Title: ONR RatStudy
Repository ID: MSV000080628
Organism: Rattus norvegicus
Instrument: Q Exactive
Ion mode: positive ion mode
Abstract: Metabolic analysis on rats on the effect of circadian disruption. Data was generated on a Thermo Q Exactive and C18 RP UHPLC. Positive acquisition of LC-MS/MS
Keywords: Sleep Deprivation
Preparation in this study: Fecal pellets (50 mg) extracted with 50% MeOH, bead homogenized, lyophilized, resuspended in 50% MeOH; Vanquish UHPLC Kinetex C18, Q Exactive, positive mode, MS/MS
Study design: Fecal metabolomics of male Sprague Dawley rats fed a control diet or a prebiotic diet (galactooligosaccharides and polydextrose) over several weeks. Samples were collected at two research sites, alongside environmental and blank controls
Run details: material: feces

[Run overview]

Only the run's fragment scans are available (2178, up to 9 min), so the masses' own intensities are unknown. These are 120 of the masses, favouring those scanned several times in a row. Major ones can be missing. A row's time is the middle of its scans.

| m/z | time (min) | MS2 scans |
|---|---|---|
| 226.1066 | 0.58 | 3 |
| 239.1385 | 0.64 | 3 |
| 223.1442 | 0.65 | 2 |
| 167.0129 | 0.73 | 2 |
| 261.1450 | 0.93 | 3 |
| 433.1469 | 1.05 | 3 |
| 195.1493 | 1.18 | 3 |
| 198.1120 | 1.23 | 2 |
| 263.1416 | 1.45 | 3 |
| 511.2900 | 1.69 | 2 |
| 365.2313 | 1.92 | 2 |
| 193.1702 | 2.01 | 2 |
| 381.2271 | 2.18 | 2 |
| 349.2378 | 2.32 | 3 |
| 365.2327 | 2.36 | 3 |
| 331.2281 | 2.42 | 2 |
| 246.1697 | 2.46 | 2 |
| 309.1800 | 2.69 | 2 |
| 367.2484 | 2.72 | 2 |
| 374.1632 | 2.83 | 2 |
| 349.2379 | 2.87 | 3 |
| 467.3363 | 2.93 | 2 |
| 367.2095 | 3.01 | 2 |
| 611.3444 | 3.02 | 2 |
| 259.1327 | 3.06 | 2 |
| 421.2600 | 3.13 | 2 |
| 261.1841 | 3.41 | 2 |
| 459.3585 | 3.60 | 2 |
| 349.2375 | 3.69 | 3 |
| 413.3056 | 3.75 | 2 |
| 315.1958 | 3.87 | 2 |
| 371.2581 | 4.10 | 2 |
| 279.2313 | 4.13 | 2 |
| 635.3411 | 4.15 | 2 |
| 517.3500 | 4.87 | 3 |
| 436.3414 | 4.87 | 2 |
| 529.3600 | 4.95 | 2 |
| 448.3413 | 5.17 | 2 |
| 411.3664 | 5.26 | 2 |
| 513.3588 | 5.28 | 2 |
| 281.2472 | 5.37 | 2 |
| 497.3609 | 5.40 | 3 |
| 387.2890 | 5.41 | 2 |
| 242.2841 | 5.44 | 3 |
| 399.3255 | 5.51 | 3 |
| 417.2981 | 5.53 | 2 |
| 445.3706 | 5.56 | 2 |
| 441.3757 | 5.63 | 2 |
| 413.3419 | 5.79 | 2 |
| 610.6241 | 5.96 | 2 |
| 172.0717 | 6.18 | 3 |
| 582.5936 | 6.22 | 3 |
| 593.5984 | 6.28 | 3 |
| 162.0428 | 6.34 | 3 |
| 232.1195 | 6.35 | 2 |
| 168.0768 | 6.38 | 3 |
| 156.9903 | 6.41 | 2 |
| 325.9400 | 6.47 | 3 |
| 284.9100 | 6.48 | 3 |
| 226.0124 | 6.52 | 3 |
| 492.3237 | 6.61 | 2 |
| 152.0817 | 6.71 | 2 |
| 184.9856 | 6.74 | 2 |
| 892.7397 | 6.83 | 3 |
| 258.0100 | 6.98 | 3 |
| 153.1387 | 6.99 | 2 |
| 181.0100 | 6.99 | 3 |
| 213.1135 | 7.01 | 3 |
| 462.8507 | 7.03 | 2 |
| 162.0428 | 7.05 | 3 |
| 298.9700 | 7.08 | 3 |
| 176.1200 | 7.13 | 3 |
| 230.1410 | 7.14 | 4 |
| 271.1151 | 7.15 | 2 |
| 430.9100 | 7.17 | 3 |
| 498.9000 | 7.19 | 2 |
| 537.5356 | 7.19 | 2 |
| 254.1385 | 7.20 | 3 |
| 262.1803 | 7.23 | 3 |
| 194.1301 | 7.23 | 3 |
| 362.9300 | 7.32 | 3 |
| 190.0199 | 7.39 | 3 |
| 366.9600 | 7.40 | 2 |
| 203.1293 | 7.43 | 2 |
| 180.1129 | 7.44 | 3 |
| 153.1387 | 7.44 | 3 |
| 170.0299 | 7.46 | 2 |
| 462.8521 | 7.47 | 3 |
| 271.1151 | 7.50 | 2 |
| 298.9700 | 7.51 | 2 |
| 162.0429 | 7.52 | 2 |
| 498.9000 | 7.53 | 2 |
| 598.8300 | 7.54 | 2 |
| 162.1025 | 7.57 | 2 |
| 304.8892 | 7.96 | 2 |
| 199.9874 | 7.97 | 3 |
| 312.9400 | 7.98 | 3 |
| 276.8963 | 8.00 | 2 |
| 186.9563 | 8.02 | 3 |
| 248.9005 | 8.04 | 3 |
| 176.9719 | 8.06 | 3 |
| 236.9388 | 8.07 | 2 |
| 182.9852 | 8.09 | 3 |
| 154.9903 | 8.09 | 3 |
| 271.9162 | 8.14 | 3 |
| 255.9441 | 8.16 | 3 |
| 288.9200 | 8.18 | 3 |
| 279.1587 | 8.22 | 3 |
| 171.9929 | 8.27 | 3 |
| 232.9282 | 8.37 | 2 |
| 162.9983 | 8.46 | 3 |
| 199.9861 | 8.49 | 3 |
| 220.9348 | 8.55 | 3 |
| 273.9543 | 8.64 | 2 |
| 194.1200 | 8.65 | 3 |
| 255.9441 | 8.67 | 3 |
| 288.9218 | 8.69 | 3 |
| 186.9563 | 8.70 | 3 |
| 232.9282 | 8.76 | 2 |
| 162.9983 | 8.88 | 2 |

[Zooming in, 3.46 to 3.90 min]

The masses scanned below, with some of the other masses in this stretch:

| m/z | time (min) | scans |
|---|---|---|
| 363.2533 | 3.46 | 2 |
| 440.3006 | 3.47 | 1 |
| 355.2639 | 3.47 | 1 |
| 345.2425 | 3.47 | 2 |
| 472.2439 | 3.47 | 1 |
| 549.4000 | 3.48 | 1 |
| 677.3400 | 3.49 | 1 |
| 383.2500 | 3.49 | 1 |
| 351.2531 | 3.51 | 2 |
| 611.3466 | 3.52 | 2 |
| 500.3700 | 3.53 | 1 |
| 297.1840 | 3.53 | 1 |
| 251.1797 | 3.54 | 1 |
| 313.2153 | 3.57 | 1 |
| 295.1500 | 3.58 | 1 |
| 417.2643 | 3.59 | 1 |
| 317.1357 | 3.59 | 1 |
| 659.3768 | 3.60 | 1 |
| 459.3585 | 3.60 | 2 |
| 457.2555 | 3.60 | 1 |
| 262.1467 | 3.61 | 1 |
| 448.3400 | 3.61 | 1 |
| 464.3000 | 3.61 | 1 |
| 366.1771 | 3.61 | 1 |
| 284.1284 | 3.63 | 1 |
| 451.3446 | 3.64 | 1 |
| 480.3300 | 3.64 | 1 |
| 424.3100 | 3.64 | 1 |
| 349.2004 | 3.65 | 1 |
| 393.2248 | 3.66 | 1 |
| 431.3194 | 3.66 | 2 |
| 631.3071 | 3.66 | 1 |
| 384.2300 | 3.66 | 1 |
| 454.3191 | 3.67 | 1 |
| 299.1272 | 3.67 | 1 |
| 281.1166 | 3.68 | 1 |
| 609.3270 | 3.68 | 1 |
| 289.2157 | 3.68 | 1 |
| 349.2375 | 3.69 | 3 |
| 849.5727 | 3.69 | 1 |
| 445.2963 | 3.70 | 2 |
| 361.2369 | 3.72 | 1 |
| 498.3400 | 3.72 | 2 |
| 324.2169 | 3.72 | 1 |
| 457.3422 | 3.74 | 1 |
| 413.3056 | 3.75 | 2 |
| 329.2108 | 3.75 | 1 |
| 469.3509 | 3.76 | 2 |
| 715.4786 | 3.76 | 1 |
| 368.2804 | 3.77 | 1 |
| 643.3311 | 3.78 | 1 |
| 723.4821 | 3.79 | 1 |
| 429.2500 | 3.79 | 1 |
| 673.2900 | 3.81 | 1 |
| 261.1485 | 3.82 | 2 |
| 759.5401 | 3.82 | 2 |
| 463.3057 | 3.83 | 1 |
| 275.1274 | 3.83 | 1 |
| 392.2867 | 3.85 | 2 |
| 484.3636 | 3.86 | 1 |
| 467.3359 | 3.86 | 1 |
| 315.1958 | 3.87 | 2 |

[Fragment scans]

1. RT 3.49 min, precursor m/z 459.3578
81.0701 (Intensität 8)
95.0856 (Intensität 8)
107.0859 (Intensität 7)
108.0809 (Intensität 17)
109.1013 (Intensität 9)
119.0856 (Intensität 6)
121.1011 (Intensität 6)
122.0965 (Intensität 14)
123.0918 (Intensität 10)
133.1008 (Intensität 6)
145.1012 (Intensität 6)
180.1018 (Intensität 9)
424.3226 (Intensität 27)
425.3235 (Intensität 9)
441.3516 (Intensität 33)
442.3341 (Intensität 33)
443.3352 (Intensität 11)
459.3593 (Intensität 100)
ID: C28H47N2O3+; most likely C28H46N2O3 as [M+H]+. No structure assigned.
Peak formulas, by exact mass: 81.0701: C6H9+; 95.0856: C7H11+; 107.0859: C8H11+; 108.0809: C7H10N+; 109.1013: C8H13+; 119.0856: C9H11+; 122.0965: C8H12N+; 123.0918: C7H11N2+; 133.1008: C10H13+; 145.1012: C11H13+; 180.1018: C10H14NO2+; 424.3226: C28H42NO2+ loss of H2O + NH3; 442.3341: C28H44NO3+ loss of NH3; 459.3593: C28H47N2O3+ precursor

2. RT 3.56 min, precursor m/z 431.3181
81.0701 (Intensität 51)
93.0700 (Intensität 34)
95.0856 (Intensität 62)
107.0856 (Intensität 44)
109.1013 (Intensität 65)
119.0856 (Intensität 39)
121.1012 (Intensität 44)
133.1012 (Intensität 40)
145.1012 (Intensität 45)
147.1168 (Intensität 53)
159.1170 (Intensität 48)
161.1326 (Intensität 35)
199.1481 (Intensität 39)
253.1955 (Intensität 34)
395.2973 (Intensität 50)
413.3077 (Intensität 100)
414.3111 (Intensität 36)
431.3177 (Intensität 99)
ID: Composition C27H43O4+; not identified further. A better scan would help confirm this.
Peak formulas, by exact mass: 81.0701: C6H9+; 93.0700: C7H9+; 95.0856: C7H11+; 107.0856: C8H11+; 109.1013: C8H13+; 119.0856: C9H11+; 133.1012: C10H13+; 145.1012: C11H13+; 147.1168: C11H15+; 159.1170: C12H15+; 161.1326: C12H17+; 199.1481: C15H19+; 253.1955: C19H25+; 395.2973: C27H39O2+ loss of 2 H2O; 413.3077: C27H41O3+ loss of H2O; 431.3177: C27H43O4+ precursor

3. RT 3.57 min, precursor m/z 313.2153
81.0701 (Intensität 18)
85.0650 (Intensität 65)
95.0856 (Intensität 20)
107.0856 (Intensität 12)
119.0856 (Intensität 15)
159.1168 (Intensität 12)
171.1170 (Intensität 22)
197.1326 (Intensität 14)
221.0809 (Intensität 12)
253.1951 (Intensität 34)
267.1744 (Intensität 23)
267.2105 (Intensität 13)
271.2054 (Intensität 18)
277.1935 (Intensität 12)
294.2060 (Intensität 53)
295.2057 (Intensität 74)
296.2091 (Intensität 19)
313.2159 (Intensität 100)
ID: Composition C21H29O2+; not identified further.
Peak formulas, by exact mass: 81.0701: C6H9+; 85.0650: C5H9O+; 95.0856: C7H11+; 107.0856: C8H11+; 119.0856: C9H11+; 159.1168: C12H15+; 171.1170: C13H15+; 197.1326: C15H17+; 253.1951: C19H25+ loss of C2H4O2; 267.1744: C19H23O+ loss of C2H6O; 267.2105: C20H27+ loss of CH2O2; 271.2054: C19H27O+ loss of C2H2O; 277.1935: C21H25+ loss of 2 H2O; 295.2057: C21H27O+ loss of H2O; 313.2159: C21H29O2+ precursor

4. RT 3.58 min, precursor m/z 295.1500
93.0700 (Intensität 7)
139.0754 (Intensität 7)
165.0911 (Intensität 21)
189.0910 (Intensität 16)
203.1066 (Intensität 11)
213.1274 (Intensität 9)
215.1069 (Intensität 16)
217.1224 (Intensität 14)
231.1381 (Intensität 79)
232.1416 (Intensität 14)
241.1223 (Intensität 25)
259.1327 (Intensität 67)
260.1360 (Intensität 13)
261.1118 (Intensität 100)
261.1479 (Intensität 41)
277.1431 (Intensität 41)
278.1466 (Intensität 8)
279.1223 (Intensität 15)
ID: Ion formula probably C11H23N2O7+. The call may need more than this one scan. Some main peaks are unassigned, so the spectrum may be mixed.

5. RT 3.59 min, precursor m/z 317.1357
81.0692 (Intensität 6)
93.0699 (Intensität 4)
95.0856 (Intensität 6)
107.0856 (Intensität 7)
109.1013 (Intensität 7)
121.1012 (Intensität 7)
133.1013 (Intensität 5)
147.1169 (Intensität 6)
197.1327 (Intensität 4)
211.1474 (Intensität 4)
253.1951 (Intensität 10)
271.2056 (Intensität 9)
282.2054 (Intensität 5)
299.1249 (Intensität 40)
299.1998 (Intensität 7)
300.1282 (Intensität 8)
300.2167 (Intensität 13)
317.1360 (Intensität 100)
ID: C16H22NaO5+; most likely C16H22O5 as [M+Na]+. No structure assigned.
Peak formulas, by exact mass: 81.0692: C6H9+; 93.0699: C7H9+; 95.0856: C7H11+; 107.0856: C8H11+; 109.1013: C8H13+; 133.1013: C10H13+; 147.1169: C11H15+; 197.1327: C15H17+; 299.1249: C16H20NaO4+ loss of H2O; 317.1360: C16H22NaO5+ precursor

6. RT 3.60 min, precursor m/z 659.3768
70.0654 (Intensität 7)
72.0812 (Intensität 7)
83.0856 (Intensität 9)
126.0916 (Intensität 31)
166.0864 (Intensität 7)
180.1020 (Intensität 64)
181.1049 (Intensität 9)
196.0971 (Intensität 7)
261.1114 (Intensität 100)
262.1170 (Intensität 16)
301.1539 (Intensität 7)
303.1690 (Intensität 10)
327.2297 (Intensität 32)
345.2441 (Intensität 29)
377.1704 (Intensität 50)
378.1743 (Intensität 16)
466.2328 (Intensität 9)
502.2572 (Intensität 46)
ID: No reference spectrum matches. Formula: undetermined. By mass alone: 83.0856 C6H11+, 72.0812 C4H10N+, 70.0654 C4H8N+.

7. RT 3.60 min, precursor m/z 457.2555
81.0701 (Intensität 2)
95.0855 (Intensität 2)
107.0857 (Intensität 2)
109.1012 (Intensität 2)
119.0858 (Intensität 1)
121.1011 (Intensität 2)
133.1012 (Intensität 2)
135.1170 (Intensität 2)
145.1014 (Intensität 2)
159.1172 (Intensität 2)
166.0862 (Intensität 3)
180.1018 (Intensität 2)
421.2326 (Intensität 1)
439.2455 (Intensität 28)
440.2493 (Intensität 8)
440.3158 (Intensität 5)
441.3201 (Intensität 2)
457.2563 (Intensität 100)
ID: C25H38NaO6+; most likely C25H38O6 as [M+Na]+. No structure assigned.
Peak formulas, by exact mass: 81.0701: C6H9+; 95.0855: C7H11+; 107.0857: C8H11+; 109.1012: C8H13+; 119.0858: C9H11+; 133.1012: C10H13+; 135.1170: C10H15+; 145.1014: C11H13+; 159.1172: C12H15+; 439.2455: C25H36NaO5+ loss of H2O; 457.2563: C25H38NaO6+ precursor

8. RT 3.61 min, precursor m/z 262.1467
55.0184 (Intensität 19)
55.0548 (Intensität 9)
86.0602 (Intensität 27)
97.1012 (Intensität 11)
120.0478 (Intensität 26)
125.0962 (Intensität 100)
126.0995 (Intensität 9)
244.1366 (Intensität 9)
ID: C12H24NO3S+; most likely C12H23NO3S as [M+H]+. No structure assigned.
Peak formulas, by exact mass: 55.0184: C3H3O+; 55.0548: C4H7+; 86.0602: C4H8NO+; 97.1012: C7H13+; 120.0478: C4H10NOS+; 125.0962: C8H13O+; 244.1366: C12H22NO2S+ loss of H2O

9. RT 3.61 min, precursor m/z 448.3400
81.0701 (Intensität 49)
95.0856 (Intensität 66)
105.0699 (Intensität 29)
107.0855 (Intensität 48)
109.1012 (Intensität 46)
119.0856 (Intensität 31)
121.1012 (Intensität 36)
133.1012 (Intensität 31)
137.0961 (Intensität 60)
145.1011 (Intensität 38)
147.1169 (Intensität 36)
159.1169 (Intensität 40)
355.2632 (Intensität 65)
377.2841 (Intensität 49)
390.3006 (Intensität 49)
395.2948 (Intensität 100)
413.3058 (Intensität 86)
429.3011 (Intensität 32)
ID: Composition C27H46NO4+; not identified further.
Peak formulas, by exact mass: 81.0701: C6H9+; 95.0856: C7H11+; 105.0699: C8H9+; 107.0855: C8H11+; 109.1012: C8H13+; 119.0856: C9H11+; 133.1012: C10H13+; 137.0961: C9H13O+; 145.1011: C11H13+; 147.1169: C11H15+; 159.1169: C12H15+; 355.2632: C24H35O2+; 377.2841: C27H37O+; 390.3006: C24H40NO3+ loss of C3H6O; 395.2948: C27H39O2+ loss of 2 H2O + NH3; 413.3058: C27H41O3+ loss of H2O + NH3

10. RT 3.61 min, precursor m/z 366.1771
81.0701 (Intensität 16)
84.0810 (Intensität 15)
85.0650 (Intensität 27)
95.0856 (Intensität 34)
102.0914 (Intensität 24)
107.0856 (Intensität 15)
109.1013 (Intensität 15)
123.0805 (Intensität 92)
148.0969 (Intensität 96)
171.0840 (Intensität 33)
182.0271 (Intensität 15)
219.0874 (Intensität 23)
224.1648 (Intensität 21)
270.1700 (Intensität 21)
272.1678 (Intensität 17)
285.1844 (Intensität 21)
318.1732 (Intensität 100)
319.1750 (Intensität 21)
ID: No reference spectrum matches. Formula: undetermined. Neutral losses: CH4S to 318.1732. By mass alone: 148.0969 C6H14NO3+, 109.1013 C8H13+, 107.0856 C8H11+, 95.0856 C7H11+, 84.0810 C5H10N+, 81.0701 C6H9+. Possible markers: 84.0810 (lysine or pipecolate immonium).

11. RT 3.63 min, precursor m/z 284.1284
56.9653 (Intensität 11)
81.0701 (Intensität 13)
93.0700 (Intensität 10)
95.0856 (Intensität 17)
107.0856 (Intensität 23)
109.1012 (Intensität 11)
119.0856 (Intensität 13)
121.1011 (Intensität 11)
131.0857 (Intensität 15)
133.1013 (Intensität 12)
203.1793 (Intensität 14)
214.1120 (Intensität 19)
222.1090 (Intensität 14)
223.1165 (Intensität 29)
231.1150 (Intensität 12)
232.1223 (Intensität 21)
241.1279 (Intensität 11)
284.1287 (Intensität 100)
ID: Elutes with scan 8, and together they fit one molecule, C12H23NO3S, as [M+H]+ there and [M+Na]+ here. That would make the ion C12H23NNaO3S+.
Peak formulas, by exact mass: 81.0701: C6H9+; 93.0700: C7H9+; 95.0856: C7H11+; 107.0856: C8H11+; 109.1012: C8H13+; 119.0856: C9H11+; 131.0857: C10H11+; 133.1013: C10H13+; 222.1090: C10H17NNaO3+ loss of C2H6S; 284.1287: C12H23NNaO3S+ precursor

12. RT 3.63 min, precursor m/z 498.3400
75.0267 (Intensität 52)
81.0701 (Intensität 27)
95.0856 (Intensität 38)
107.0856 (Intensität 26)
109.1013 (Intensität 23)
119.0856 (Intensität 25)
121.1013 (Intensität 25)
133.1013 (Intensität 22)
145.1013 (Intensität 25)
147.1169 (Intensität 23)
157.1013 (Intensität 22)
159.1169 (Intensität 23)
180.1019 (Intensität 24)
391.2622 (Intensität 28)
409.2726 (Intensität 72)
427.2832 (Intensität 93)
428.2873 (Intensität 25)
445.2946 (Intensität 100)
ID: Ion formula probably C27H48NO7+. Another ion of the same compound would help confirm this.
Peak formulas, by exact mass: 81.0701: C6H9+; 95.0856: C7H11+; 107.0856: C8H11+; 109.1013: C8H13+; 119.0856: C9H11+; 133.1013: C10H13+; 145.1013: C11H13+; 147.1169: C11H15+; 157.1013: C12H13+; 159.1169: C12H15+; 180.1019: C10H14NO2+; 409.2726: C27H37O3+; 427.2832: C27H39O4+; 445.2946: C27H41O5+ loss of 2 H2O + NH3

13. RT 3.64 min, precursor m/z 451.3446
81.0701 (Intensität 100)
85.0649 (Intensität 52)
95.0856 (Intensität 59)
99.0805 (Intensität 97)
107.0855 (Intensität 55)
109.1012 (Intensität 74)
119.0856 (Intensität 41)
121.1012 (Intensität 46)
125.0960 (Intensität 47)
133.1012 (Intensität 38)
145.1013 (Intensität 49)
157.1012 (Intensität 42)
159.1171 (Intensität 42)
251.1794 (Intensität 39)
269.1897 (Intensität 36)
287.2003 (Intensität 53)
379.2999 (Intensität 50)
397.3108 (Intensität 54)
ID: Ion formula probably C27H47O5+. A better scan would help confirm this.
Peak formulas, by exact mass: 81.0701: C6H9+; 85.0649: C5H9O+; 95.0856: C7H11+; 99.0805: C6H11O+; 107.0855: C8H11+; 109.1012: C8H13+; 119.0856: C9H11+; 125.0960: C8H13O+; 133.1012: C10H13+; 145.1013: C11H13+; 157.1012: C12H13+; 159.1171: C12H15+; 379.2999: C27H39O+; 397.3108: C27H41O2+ loss of 3 H2O

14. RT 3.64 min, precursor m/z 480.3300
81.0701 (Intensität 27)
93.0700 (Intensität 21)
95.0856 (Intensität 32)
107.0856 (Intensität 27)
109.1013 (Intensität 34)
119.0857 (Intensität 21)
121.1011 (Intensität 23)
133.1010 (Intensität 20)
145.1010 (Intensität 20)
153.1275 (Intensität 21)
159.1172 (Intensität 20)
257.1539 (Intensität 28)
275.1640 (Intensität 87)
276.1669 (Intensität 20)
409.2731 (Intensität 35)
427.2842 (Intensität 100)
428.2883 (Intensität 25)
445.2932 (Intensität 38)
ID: Ion formula probably C27H46NO6+. Another ion of the same compound would help confirm this.
Peak formulas, by exact mass: 81.0701: C6H9+; 93.0700: C7H9+; 95.0856: C7H11+; 107.0856: C8H11+; 109.1013: C8H13+; 119.0857: C9H11+; 133.1010: C10H13+; 145.1010: C11H13+; 153.1275: C10H17O+; 159.1172: C12H15+; 257.1539: C17H21O2+; 275.1640: C17H23O3+; 409.2731: C27H37O3+; 427.2842: C27H39O4+ loss of 2 H2O + NH3; 445.2932: C27H41O5+ loss of H2O + NH3

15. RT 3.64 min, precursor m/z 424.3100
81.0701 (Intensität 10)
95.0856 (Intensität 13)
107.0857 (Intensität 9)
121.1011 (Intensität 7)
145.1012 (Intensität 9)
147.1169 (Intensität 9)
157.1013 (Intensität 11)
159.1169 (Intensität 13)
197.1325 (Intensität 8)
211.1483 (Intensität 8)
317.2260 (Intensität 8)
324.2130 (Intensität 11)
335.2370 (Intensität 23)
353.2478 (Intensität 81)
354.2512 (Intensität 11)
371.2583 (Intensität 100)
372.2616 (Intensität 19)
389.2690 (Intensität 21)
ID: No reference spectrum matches. Formula: undetermined. By mass alone: 159.1169 C12H15+, 157.1013 C12H13+, 147.1169 C11H15+, 145.1012 C11H13+, 107.0857 C8H11+, 95.0856 C7H11+, 81.0701 C6H9+.

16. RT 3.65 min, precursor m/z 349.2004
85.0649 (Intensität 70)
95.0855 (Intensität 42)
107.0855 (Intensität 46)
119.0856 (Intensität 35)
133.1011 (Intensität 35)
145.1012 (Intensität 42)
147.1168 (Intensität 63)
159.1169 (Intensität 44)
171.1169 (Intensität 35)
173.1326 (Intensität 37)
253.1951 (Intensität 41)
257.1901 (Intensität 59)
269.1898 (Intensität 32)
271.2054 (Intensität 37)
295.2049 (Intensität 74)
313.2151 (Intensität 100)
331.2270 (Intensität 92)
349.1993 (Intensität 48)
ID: Ion formula probably C20H29O5+.
Peak formulas, by exact mass: 85.0649: C5H9O+; 95.0855: C7H11+; 107.0855: C8H11+; 119.0856: C9H11+; 133.1011: C10H13+; 145.1012: C11H13+; 147.1168: C11H15+; 159.1169: C12H15+; 171.1169: C13H15+; 173.1326: C13H17+; 253.1951: C19H25+ loss of CH4O5; 257.1901: C18H25O+ loss of C2H4O4; 269.1898: C19H25O+ loss of CH4O4; 271.2054: C19H27O+ loss of CH2O4; 349.1993: C20H29O5+ precursor

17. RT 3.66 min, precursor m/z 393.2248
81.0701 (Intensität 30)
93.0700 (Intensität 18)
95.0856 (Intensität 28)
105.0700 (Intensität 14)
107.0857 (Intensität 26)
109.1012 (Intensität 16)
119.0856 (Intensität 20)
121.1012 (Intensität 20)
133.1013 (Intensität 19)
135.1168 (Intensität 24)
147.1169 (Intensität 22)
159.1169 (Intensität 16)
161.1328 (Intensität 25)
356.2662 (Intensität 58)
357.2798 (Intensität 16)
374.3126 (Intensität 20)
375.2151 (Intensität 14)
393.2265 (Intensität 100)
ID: Ion formula probably C20H34NaO6+. Another ion of the same compound would help confirm this.
Peak formulas, by exact mass: 81.0701: C6H9+; 93.0700: C7H9+; 95.0856: C7H11+; 105.0700: C8H9+; 107.0857: C8H11+; 109.1012: C8H13+; 119.0856: C9H11+; 133.1013: C10H13+; 135.1168: C10H15+; 147.1169: C11H15+; 159.1169: C12H15+; 161.1328: C12H17+; 375.2151: C20H32NaO5+ loss of H2O; 393.2265: C20H34NaO6+ precursor

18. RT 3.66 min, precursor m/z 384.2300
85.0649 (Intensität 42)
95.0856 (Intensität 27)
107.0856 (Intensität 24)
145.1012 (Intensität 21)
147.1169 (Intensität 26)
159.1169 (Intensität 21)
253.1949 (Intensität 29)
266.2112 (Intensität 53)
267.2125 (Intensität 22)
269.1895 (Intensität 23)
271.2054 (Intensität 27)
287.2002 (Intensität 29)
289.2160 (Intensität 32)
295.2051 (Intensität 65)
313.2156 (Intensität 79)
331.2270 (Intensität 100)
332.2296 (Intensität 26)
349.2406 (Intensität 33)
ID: Ion formula probably C21H35ClNO3+.
Peak formulas, by exact mass: 85.0649: C5H9O+; 95.0856: C7H11+; 107.0856: C8H11+; 145.1012: C11H13+; 147.1169: C11H15+; 159.1169: C12H15+; 253.1949: C19H25+; 266.2112: C16H28NO2+; 269.1895: C19H25O+; 271.2054: C19H27O+; 287.2002: C19H27O2+; 289.2160: C19H29O2+ loss of C2H6ClNO; 295.2051: C15H32ClO3+ loss of C6H3N
Possible structures for C21H31ClO3 [M+NH4]+ (probability): CC(=O)C1CCC2C3CCC4CC(=O)CCC4(C)C3(Cl)C(O)CC12C: 0.10; CC(=O)OC1CCC2(C)C3CCC4(C)C(=O)CCC4C3CCC2(Cl)C1: 0.06; none of these: 0.84

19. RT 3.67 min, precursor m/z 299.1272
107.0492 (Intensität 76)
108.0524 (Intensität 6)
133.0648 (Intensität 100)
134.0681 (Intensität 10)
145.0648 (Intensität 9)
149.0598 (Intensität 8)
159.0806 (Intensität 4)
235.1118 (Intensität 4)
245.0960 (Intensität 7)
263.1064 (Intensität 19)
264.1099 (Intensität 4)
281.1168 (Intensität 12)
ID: Neutral formula C18H18O4 ([M+H]+); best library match Enterolactone, SMILES O=C1OCC(Cc2cccc(O)c2)C1Cc1cccc(O)c1. A positional isomer or stereoisomer could give the same spectrum.
Peak formulas, by exact mass: 107.0492: C7H7O+ (*Cc1cccc(O)c1); 133.0648: C9H9O+; 145.0648: C10H9O+; 149.0598: C9H9O2+; 159.0806: C11H11O+; 235.1118: C17H15O+ loss of CH2O2 + H2O; 245.0960: C18H13O+ loss of 3 H2O; 263.1064: C18H15O2+ loss of 2 H2O; 281.1168: C18H17O3+ loss of H2O

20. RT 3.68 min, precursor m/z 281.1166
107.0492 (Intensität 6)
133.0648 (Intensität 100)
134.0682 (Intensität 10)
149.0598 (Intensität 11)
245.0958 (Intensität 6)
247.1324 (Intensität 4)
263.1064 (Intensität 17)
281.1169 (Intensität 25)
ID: Elutes with scan 19, and the two masses fit one molecule, C18H18O4, as [M+H]+ there and [M+H-H2O]+ here. That would make the ion C18H17O3+.
Peak formulas, by exact mass: 107.0492: C7H7O+; 133.0648: C9H9O+; 149.0598: C9H9O2+; 245.0958: C18H13O+ loss of 2 H2O; 263.1064: C18H15O2+ loss of H2O; 281.1169: C18H17O3+ precursor

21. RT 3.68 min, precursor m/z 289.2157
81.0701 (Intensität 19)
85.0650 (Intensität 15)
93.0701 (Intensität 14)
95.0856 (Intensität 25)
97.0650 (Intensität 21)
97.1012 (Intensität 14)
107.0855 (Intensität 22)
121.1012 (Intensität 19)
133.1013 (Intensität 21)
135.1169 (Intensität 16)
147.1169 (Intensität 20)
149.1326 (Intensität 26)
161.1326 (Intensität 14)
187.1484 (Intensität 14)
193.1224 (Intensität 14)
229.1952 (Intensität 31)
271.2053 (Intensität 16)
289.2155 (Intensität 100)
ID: Composition C19H29O2+; not identified further.
Peak formulas, by exact mass: 81.0701: C6H9+; 85.0650: C5H9O+; 93.0701: C7H9+; 95.0856: C7H11+; 97.0650: C6H9O+; 97.1012: C7H13+; 107.0855: C8H11+; 133.1013: C10H13+; 135.1169: C10H15+; 147.1169: C11H15+; 149.1326: C11H17+; 161.1326: C12H17+; 187.1484: C14H19+; 193.1224: C12H17O2+ loss of C7H12; 229.1952: C17H25+ loss of C2H4O2; 271.2053: C19H27O+ loss of H2O; 289.2155: C19H29O2+ precursor

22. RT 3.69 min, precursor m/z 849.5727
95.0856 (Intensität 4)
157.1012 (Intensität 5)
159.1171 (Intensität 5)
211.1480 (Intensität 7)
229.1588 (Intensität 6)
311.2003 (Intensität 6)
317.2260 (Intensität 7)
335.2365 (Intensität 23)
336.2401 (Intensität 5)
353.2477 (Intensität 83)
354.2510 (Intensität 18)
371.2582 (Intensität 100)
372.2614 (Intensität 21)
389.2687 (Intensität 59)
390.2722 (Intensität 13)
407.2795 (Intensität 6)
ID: Composition C48H81O12+; not identified further.
Peak formulas, by exact mass: 95.0856: C7H11+; 157.1012: C12H13+; 159.1171: C12H15+; 211.1480: C16H19+; 229.1588: C16H21O+; 311.2003: C21H27O2+; 317.2260: C24H29+; 335.2365: C24H31O+; 353.2477: C24H33O2+; 371.2582: C24H35O3+; 389.2687: C24H37O4+; 407.2795: C24H39O5+

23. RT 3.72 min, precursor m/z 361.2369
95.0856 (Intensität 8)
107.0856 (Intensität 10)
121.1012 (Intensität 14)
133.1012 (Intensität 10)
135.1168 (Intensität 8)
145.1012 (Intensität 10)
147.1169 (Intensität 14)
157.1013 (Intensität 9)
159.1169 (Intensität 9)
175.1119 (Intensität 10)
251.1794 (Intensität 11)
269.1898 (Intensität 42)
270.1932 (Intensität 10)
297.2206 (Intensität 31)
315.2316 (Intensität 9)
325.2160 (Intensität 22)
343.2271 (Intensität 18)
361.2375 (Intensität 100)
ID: Composition C22H33O4+; not identified further. Likely class: Steroids and steroid derivatives.
Peak formulas, by exact mass: 95.0856: C7H11+; 107.0856: C8H11+; 133.1012: C10H13+; 135.1168: C10H15+; 145.1012: C11H13+; 147.1169: C11H15+; 157.1013: C12H13+; 159.1169: C12H15+; 175.1119: C12H15O+; 251.1794: C19H23+; 269.1898: C19H25O+ loss of C3H8O3; 297.2206: C21H29O+ loss of CH2O2 + H2O; 315.2316: C21H31O2+ loss of CH2O2; 325.2160: C22H29O2+ loss of 2 H2O; 343.2271: C22H31O3+ loss of H2O; 361.2375: C22H33O4+ precursor

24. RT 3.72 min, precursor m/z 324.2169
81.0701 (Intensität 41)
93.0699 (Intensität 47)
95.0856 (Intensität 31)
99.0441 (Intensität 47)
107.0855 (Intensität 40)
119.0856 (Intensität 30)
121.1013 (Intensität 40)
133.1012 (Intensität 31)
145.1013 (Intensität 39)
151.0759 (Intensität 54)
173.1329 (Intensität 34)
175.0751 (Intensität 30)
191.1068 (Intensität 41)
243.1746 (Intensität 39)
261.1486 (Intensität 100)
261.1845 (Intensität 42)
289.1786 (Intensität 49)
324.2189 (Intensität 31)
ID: Composition C18H30NO4+; not identified further.
Peak formulas, by exact mass: 81.0701: C6H9+; 93.0699: C7H9+; 95.0856: C7H11+; 99.0441: C5H7O2+; 107.0855: C8H11+; 119.0856: C9H11+; 133.1012: C10H13+; 145.1013: C11H13+; 151.0759: C9H11O2+; 173.1329: C13H17+; 175.0751: C11H11O2+; 191.1068: C12H15O2+; 243.1746: C17H23O+; 261.1486: C16H21O3+; 261.1845: C17H25O2+ loss of CH5NO2; 289.1786: C18H25O3+ loss of H2O + NH3; 324.2189: C18H30NO4+ precursor

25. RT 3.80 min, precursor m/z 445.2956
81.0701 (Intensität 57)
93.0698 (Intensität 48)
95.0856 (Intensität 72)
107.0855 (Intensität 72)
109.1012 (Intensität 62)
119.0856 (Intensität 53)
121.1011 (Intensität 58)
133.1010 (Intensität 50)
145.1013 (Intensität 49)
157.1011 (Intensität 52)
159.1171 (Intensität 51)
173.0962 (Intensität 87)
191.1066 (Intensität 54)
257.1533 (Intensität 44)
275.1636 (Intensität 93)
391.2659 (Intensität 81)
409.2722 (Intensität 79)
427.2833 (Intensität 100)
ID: Ion formula probably C27H41O5+.
Peak formulas, by exact mass: 81.0701: C6H9+; 93.0698: C7H9+; 95.0856: C7H11+; 107.0855: C8H11+; 109.1012: C8H13+; 119.0856: C9H11+; 133.1010: C10H13+; 145.1013: C11H13+; 157.1011: C12H13+; 159.1171: C12H15+; 173.0962: C12H13O+; 191.1066: C12H15O2+; 257.1533: C17H21O2+; 275.1636: C17H23O3+; 391.2659: C27H35O2+ loss of 3 H2O; 409.2722: C27H37O3+ loss of 2 H2O; 427.2833: C27H39O4+ loss of H2O

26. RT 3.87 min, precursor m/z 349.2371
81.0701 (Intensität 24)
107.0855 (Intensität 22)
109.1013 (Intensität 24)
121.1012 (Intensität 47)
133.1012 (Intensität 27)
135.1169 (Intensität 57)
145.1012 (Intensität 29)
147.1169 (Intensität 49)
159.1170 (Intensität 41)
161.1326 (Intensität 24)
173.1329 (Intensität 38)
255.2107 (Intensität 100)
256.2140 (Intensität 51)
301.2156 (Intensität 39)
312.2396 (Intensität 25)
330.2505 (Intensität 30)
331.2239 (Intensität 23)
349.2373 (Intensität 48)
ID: C21H33O4+; most likely C21H32O4 as [M+H]+. No structure assigned.
Peak formulas, by exact mass: 81.0701: C6H9+; 107.0855: C8H11+; 109.1013: C8H13+; 133.1012: C10H13+; 135.1169: C10H15+; 145.1012: C11H13+; 147.1169: C11H15+; 159.1170: C12H15+; 161.1326: C12H17+; 173.1329: C13H17+; 255.2107: C19H27+ loss of C2H6O4; 301.2156: C20H29O2+ loss of CH4O2; 349.2373: C21H33O4+ precursor

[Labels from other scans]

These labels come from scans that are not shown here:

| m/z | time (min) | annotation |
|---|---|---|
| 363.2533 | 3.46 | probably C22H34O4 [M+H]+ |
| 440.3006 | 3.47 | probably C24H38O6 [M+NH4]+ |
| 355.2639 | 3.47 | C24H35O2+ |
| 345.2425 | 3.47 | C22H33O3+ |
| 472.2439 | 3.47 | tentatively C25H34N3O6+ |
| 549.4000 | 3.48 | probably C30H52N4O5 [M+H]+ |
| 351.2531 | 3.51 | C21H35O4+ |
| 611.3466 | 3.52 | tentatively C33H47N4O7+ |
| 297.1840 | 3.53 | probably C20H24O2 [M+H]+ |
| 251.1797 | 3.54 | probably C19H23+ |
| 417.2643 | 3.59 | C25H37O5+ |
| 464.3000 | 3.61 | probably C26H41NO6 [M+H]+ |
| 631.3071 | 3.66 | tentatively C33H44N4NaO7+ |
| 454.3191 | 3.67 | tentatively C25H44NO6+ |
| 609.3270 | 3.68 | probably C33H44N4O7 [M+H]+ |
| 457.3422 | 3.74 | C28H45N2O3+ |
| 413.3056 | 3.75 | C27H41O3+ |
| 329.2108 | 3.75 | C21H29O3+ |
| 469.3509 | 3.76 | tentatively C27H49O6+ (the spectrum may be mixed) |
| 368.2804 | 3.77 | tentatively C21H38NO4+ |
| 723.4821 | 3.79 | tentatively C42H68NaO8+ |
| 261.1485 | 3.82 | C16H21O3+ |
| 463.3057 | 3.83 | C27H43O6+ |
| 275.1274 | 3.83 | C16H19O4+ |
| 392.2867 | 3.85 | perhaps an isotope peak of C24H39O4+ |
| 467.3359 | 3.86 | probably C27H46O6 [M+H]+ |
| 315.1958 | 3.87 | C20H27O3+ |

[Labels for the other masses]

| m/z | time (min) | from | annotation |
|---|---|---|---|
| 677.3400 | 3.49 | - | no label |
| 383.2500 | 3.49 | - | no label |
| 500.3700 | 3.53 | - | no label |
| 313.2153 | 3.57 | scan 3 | C21H29O2+ |
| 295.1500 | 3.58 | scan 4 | tentatively C11H23N2O7+ (the spectrum may be mixed) |
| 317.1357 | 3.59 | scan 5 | probably C16H22O5 [M+Na]+ |
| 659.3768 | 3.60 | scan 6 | no label |
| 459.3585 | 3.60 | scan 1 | probably C28H46N2O3 [M+H]+ |
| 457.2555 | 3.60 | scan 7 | probably C25H38O6 [M+Na]+ |
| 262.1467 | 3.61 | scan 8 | probably C12H23NO3S [M+H]+ |
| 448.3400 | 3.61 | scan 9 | C27H46NO4+ |
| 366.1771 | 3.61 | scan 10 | no label |
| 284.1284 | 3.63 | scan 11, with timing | probably [M+Na]+ of the molecule that gives 262.1467 (C12H23NO3S) |
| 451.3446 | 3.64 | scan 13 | tentatively C27H47O5+ |
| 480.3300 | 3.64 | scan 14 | tentatively C27H46NO6+ |
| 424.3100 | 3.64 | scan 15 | no label |
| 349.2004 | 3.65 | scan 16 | tentatively C20H29O5+ |
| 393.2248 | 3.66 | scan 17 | tentatively C20H34NaO6+ |
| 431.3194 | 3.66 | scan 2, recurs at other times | probably C27H43O4+ (perhaps background, or a peak's tail) |
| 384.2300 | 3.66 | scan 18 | tentatively C21H35ClNO3+ |
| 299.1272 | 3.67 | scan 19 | putatively Enterolactone, C18H18O4 [M+H]+ |
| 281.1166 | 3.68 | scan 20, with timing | probably [M+H-H2O]+ of the molecule that gives 299.1272 (putatively Enterolactone) |
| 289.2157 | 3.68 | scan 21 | C19H29O2+ |
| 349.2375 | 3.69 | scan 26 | probably C21H32O4 [M+H]+ |
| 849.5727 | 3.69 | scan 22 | C48H81O12+ |
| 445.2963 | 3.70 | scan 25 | tentatively C27H41O5+ |
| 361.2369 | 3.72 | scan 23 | C22H33O4+ |
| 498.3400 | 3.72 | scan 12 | tentatively C27H48NO7+ |
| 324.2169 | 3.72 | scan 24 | C18H30NO4+ |
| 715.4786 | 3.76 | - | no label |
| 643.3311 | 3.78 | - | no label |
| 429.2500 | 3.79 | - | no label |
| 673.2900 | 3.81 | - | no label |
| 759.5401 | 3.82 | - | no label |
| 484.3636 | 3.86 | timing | probably [M+NH4]+ of the molecule that gives 467.3359 (C27H46O6) |

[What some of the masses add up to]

- At 3.61 min, 2 masses probably come from one molecule, C12H23NO3S: 262.1467 [M+H]+ and 284.1284 [M+Na]+.
- At 3.67 min, 2 masses probably come from one molecule, putatively Enterolactone (C18H18O4): 299.1272 [M+H]+ and 281.1166 [M+H-H2O]+.
- At 3.86 min, 2 masses probably come from one molecule, C27H46O6: 467.3359 [M+H]+ and 484.3636 [M+NH4]+.